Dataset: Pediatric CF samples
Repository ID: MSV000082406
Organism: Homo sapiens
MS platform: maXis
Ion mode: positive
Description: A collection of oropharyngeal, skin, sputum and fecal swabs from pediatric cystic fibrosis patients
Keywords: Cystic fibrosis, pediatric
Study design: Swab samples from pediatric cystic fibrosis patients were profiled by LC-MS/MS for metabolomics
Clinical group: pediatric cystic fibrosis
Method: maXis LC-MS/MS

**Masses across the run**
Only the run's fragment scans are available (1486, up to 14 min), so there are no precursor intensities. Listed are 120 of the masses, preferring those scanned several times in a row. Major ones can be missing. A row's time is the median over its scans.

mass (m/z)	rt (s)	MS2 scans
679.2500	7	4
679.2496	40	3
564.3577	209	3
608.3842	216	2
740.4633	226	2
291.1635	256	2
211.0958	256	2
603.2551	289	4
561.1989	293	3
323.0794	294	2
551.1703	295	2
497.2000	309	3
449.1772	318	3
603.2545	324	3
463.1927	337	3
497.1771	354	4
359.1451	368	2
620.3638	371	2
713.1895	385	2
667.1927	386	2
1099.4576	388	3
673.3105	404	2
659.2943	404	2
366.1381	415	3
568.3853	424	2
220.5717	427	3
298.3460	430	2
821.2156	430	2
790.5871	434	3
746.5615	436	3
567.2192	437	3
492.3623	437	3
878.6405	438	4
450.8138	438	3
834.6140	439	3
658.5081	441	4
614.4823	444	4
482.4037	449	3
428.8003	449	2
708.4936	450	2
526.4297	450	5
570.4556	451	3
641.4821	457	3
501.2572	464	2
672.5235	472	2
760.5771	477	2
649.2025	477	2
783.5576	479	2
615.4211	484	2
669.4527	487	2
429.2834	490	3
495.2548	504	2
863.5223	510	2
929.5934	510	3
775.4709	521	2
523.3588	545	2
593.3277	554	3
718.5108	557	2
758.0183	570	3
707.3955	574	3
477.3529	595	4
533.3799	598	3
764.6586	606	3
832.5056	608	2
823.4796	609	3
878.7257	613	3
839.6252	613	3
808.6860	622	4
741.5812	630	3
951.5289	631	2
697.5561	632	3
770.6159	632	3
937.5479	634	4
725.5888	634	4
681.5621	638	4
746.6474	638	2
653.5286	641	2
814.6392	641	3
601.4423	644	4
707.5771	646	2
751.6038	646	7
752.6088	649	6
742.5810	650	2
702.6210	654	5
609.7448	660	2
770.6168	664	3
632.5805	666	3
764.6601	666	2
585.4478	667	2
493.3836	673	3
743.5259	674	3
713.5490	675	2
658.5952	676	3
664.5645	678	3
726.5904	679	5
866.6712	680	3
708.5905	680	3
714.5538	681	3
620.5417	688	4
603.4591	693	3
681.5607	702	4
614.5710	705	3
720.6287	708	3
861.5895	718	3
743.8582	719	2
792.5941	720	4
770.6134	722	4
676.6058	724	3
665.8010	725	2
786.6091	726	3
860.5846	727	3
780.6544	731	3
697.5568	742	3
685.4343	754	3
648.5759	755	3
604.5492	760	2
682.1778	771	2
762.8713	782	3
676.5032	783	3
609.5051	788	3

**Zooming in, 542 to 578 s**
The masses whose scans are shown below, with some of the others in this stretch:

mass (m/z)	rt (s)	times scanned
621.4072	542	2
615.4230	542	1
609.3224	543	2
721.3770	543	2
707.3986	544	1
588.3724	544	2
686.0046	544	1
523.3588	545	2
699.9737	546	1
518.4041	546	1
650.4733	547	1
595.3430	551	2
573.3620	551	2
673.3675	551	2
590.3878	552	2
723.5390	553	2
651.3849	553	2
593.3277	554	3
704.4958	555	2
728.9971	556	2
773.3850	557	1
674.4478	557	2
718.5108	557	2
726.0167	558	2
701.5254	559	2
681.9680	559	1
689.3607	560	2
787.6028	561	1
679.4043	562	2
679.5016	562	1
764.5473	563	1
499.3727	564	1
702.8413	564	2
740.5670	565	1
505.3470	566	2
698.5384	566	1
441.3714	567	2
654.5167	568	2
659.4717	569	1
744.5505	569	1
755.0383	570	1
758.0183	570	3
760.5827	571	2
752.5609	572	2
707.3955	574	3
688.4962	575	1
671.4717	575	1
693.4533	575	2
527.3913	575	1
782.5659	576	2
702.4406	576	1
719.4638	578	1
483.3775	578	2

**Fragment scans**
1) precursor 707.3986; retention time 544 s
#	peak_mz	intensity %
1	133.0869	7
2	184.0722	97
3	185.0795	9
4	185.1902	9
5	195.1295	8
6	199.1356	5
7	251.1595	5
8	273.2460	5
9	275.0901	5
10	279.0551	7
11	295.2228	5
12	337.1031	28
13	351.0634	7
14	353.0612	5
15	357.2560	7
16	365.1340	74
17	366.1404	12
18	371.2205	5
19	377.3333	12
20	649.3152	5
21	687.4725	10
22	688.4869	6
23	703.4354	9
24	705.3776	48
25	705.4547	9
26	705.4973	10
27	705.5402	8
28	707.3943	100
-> Formula candidates: C31H64O15P+, score 0.62. The first would be C31H63O15P as [M+H]+. Under C31H64O15P+: fragments: 649.3152 C27H54O15P+, 371.2205 C23H31O4+, 365.1340 C15H26O8P+, 353.0612 C12H18O10P+, 337.1031 C13H22O8P+, 275.0901 C15H15O5+, 185.1902 C12H25O+, 185.0795 C9H13O4+.

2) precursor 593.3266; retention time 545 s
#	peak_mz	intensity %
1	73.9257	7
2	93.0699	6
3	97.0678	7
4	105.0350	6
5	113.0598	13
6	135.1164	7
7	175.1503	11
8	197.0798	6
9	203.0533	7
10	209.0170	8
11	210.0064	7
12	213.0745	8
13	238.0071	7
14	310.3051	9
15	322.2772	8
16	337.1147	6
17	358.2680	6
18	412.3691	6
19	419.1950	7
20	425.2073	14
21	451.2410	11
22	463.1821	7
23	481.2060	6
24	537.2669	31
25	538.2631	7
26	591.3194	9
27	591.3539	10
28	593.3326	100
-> Fragments with one fitting formula: 135.1164 C10H15+, 113.0598 C6H9O2+, 93.0699 C7H9+.

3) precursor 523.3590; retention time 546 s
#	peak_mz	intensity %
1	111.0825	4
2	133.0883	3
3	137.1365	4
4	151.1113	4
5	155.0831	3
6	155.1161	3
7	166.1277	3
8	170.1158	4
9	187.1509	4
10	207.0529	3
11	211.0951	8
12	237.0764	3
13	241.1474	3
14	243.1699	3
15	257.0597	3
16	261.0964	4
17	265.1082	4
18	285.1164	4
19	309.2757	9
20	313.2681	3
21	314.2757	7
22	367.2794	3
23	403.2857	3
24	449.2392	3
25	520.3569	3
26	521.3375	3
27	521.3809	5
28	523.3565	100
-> Composition C28H52NaO7+; not identified further. A better scan would help confirm this.

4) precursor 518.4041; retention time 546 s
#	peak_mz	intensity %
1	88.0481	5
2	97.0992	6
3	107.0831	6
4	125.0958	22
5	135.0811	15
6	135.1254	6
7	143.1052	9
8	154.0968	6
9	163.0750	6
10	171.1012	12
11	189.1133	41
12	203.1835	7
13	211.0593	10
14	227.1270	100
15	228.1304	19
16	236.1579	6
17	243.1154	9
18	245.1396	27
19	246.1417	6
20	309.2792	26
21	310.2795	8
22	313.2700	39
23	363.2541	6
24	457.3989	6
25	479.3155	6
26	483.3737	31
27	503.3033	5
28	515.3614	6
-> Composition C28H56NO7+; not identified further. Estimated probability 0.98. Likely class: Glycerolipids. A better scan would help confirm this.
Fragment ions:
125.0958 C8H13O+
163.0750 C10H11O2+
171.1012 C9H15O3+
189.1133 C12H15NO+•
211.0593 C10H11O5+
227.1270 C12H19O4+
245.1396 C15H19NO2+•
309.2792 C20H37O2+

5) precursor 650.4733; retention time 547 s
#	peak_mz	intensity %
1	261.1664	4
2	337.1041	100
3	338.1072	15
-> Ion formula probably C34H69NO8P+. A better scan would help confirm this. Estimated probability 0.71.
Fragment ions:
337.1041 C13H22O8P+

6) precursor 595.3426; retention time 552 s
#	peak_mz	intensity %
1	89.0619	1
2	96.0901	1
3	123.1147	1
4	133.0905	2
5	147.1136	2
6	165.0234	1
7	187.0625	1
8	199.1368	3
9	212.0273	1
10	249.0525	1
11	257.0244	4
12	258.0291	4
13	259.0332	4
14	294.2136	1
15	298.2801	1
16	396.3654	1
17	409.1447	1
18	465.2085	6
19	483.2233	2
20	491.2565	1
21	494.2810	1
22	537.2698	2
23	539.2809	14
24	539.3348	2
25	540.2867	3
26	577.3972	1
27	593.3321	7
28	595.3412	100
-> Losses from the precursor: C4H8 to 539.2809.

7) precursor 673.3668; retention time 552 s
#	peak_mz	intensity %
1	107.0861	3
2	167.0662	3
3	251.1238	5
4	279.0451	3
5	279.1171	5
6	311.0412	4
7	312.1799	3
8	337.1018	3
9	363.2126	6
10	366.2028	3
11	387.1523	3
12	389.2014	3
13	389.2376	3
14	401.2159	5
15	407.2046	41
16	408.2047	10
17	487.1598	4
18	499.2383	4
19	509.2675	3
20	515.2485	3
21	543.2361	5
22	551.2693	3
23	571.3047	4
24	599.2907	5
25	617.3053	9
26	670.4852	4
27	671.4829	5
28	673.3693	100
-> Losses from the precursor: C4H8 to 617.3053. Fragments with one fitting formula: 107.0861 C8H11+.

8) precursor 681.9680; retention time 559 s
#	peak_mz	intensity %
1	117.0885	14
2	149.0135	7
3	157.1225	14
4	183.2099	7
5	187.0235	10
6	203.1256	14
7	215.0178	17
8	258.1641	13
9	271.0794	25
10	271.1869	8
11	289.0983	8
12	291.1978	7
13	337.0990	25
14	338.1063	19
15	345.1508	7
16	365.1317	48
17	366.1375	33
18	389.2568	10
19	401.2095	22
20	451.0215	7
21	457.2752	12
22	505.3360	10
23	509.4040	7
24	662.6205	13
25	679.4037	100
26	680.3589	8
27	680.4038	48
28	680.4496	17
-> Fragments with one fitting formula: 157.1225 C9H17O2+.

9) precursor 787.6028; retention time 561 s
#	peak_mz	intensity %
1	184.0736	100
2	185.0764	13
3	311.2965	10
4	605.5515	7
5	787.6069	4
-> Composition C44H85NO8P+; not identified further. Estimated probability 0.92. Likely class: Glycerophospholipids. What was isolated is the M+1 isotope of that ion.

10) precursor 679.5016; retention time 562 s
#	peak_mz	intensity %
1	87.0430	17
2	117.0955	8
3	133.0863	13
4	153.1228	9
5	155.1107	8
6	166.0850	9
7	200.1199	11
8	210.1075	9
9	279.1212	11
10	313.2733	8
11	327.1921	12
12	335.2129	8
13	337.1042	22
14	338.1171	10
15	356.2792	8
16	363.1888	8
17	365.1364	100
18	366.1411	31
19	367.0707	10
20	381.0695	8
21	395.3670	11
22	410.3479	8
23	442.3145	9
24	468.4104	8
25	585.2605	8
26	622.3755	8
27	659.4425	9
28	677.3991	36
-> Fragments with one fitting formula: 133.0863 C6H13O3+, 87.0430 C4H7O2+.

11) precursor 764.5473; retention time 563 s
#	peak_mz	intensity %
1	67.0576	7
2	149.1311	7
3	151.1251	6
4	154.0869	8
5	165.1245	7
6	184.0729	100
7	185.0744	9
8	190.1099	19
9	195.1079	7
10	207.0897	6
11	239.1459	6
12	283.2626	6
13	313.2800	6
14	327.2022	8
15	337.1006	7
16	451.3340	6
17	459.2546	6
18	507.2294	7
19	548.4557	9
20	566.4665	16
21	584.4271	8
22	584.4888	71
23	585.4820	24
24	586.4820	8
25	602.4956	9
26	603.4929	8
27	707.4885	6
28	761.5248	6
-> Ion formula probably C44H77NO7P+. What was isolated is the M+2 isotope of that ion. Estimated probability 0.52.

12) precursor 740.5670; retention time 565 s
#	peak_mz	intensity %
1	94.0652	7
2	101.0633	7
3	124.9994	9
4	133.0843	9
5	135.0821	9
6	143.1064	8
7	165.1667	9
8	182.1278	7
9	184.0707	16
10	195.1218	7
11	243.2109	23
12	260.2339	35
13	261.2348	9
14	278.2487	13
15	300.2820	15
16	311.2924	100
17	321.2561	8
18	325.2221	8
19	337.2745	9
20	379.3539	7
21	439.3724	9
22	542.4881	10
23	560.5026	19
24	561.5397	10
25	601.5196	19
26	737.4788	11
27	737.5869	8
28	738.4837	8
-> Ion formula probably C42H78NO9+. A better scan would help confirm this. Estimated probability 0.78.
Fragment ions:
94.0652 C6H8N+
143.1064 C8H15O2+
195.1218 C8H19O5+
243.2109 C18H27+
311.2924 C20H39O2+
321.2561 C24H33+
325.2221 C15H33O7+
337.2745 C21H37O3+
560.5026 C36H66NO3+
561.5397 C41H69+
601.5196 C39H69O4+

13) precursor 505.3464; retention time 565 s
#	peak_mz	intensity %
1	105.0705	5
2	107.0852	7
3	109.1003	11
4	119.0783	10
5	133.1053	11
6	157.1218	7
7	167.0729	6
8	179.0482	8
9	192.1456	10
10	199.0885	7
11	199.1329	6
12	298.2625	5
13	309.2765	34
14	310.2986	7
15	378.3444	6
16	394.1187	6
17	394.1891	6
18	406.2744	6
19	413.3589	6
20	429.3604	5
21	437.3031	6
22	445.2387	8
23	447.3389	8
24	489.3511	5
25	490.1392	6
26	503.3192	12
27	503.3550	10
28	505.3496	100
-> Ion formula probably C28H50NaO6+. A better scan would help confirm this.

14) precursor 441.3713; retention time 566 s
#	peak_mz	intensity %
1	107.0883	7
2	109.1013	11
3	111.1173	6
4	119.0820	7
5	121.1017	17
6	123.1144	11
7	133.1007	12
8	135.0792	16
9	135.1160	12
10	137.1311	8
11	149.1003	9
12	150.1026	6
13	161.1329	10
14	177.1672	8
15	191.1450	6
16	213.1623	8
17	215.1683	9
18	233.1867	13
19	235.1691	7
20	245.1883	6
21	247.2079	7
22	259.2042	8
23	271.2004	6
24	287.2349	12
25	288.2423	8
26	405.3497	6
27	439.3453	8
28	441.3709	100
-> Composition C30H49O2+; not identified further.

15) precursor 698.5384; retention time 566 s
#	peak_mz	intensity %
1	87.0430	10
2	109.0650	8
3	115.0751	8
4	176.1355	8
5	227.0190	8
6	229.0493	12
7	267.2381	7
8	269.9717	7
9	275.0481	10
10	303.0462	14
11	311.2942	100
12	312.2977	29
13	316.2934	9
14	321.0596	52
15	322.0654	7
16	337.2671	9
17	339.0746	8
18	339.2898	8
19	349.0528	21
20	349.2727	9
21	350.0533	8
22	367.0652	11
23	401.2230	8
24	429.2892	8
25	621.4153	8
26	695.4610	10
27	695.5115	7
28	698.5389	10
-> Ion formula probably C36H76NO11+.

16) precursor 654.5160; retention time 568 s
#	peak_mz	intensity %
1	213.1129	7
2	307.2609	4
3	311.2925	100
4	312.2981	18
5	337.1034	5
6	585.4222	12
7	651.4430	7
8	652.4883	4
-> Ion formula probably C34H72NO10+. A better scan would help confirm this. Estimated probability 0.72.
Fragment ions:
307.2609 C20H35O2+
311.2925 C20H39O2+
Chance of each structure for C34H68O10 [M+NH4]+:
CCCCCCCCCCCCCCCCCC(=O)OCCOCCOCCOCCOCCOCCOCCOCCO 0.24
something else 0.76

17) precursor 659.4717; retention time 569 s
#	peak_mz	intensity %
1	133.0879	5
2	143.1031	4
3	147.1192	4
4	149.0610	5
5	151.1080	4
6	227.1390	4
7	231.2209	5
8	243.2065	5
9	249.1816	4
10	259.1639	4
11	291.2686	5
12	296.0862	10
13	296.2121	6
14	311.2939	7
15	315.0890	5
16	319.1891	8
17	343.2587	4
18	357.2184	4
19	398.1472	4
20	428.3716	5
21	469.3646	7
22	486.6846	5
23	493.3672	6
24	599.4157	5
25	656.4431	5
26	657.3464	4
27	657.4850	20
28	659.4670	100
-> Ion formula probably C34H68NaO10+. This ion alone may not settle the call.

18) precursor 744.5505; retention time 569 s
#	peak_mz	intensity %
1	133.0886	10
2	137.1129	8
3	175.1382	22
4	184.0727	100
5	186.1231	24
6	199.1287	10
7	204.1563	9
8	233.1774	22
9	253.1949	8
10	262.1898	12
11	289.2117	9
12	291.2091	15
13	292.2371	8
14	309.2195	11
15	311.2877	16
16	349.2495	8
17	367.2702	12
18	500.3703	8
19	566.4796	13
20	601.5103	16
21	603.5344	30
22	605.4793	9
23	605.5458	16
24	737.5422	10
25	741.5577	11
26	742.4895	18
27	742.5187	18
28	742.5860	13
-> Ion formula probably C41H79NO8P+. Estimated probability 0.75. Likely class: Glycerophospholipids.
Fragment ions:
184.0727 C5H15NO4P+
233.1774 C15H23NO+•
253.1949 C19H25+
291.2091 C22H27+
349.2495 C18H38O4P+
367.2702 C21H37NO4+•
500.3703 C24H55NO7P+
603.5344 C39H71O4+
605.5458 C39H73O4+

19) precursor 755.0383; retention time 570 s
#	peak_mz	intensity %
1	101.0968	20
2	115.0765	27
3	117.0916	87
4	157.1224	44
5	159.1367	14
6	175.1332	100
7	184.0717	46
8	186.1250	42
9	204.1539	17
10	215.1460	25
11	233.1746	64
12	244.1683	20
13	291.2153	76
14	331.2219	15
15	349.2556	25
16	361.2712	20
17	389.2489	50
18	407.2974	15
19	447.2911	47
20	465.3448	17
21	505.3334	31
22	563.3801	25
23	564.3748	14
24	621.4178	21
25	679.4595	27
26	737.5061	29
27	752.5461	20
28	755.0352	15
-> Fragments with one fitting formula: 157.1224 C9H17O2+.

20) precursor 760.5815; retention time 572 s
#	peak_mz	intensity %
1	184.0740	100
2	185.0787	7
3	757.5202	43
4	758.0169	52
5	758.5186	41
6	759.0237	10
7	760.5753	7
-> Lipid: PC 34:1 (C42H82NO8P, [M+H]+).

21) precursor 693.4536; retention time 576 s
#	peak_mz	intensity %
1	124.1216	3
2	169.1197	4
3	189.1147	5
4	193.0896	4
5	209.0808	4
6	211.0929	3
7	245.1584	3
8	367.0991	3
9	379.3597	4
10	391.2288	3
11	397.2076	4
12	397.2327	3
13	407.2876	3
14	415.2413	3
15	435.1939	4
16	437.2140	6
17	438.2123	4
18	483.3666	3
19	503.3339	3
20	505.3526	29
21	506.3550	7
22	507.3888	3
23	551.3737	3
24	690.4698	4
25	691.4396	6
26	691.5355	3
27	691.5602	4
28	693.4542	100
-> Ion formula probably C37H66NaO10+.
Fragment ions:
169.1197 C8H18NaO2+
209.0808 C11H13O4+
211.0929 C9H16NaO4+
367.0991 C15H20NaO9+
391.2288 C17H36NaO8+
397.2076 C17H33O10+
437.2140 C21H34NaO8+
503.3339 C28H48NaO6+
505.3526 C30H49O6+
507.3888 C27H55O8+
551.3737 C35H51O5+
693.4542 C37H66NaO10+ precursor

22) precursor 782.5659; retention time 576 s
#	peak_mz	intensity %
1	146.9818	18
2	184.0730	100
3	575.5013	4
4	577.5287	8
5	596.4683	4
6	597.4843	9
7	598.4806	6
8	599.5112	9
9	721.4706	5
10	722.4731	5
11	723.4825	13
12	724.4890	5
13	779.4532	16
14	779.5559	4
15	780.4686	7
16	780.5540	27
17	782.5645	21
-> Comes out with scan 20, and the two masses fit one molecule, C42H82NO8P, as [M+H]+ there and [M+Na]+ here. Going by this scan only: Ion formula probably C44H81NO8P+. Estimated probability 0.70. Likely class: Glycerophospholipids.
Fragment ions:
184.0730 C5H15NO4P+
575.5013 C37H67O4+
577.5287 C34H74O4P+
724.4890 C40H71NO8P+ (C4H10 lost)
782.5645 C44H81NO8P+ precursor

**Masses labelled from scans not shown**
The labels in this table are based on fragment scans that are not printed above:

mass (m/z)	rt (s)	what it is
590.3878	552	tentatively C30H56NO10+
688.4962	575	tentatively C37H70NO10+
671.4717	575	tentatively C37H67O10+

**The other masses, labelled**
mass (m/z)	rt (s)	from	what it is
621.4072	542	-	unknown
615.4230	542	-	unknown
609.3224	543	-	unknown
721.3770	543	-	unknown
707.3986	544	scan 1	unknown
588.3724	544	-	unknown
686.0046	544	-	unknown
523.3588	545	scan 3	probably C28H52NaO7+
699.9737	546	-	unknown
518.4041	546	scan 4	probably C28H56NO7+
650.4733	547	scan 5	tentatively C34H69NO8P+
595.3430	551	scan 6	unknown
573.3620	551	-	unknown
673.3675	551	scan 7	unknown
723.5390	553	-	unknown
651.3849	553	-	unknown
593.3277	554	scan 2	unknown
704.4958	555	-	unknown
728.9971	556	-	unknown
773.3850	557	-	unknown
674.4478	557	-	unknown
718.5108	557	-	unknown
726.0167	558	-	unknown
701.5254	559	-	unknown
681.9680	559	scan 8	unknown
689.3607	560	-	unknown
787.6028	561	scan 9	perhaps an isotope peak of C44H85NO8P+
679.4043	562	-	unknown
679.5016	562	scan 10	unknown
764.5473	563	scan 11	perhaps an isotope peak of C44H77NO7P+
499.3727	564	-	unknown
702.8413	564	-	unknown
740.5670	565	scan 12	tentatively C42H78NO9+
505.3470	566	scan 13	tentatively C28H50NaO6+
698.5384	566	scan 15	tentatively C36H76NO11+
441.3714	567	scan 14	probably C30H49O2+
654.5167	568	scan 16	tentatively C34H72NO10+
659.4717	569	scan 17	tentatively C34H68NaO10+
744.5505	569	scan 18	tentatively C41H79NO8P+
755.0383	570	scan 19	unknown
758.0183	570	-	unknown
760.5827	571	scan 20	PC 34:1, C42H82NO8P [M+H]+
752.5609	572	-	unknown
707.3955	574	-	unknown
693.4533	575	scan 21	tentatively C37H66NaO10+
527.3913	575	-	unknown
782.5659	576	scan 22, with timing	tentatively C44H81NO8P+, though it may just be [M+Na]+ of the molecule that gives 760.5827 (PC 34:1)
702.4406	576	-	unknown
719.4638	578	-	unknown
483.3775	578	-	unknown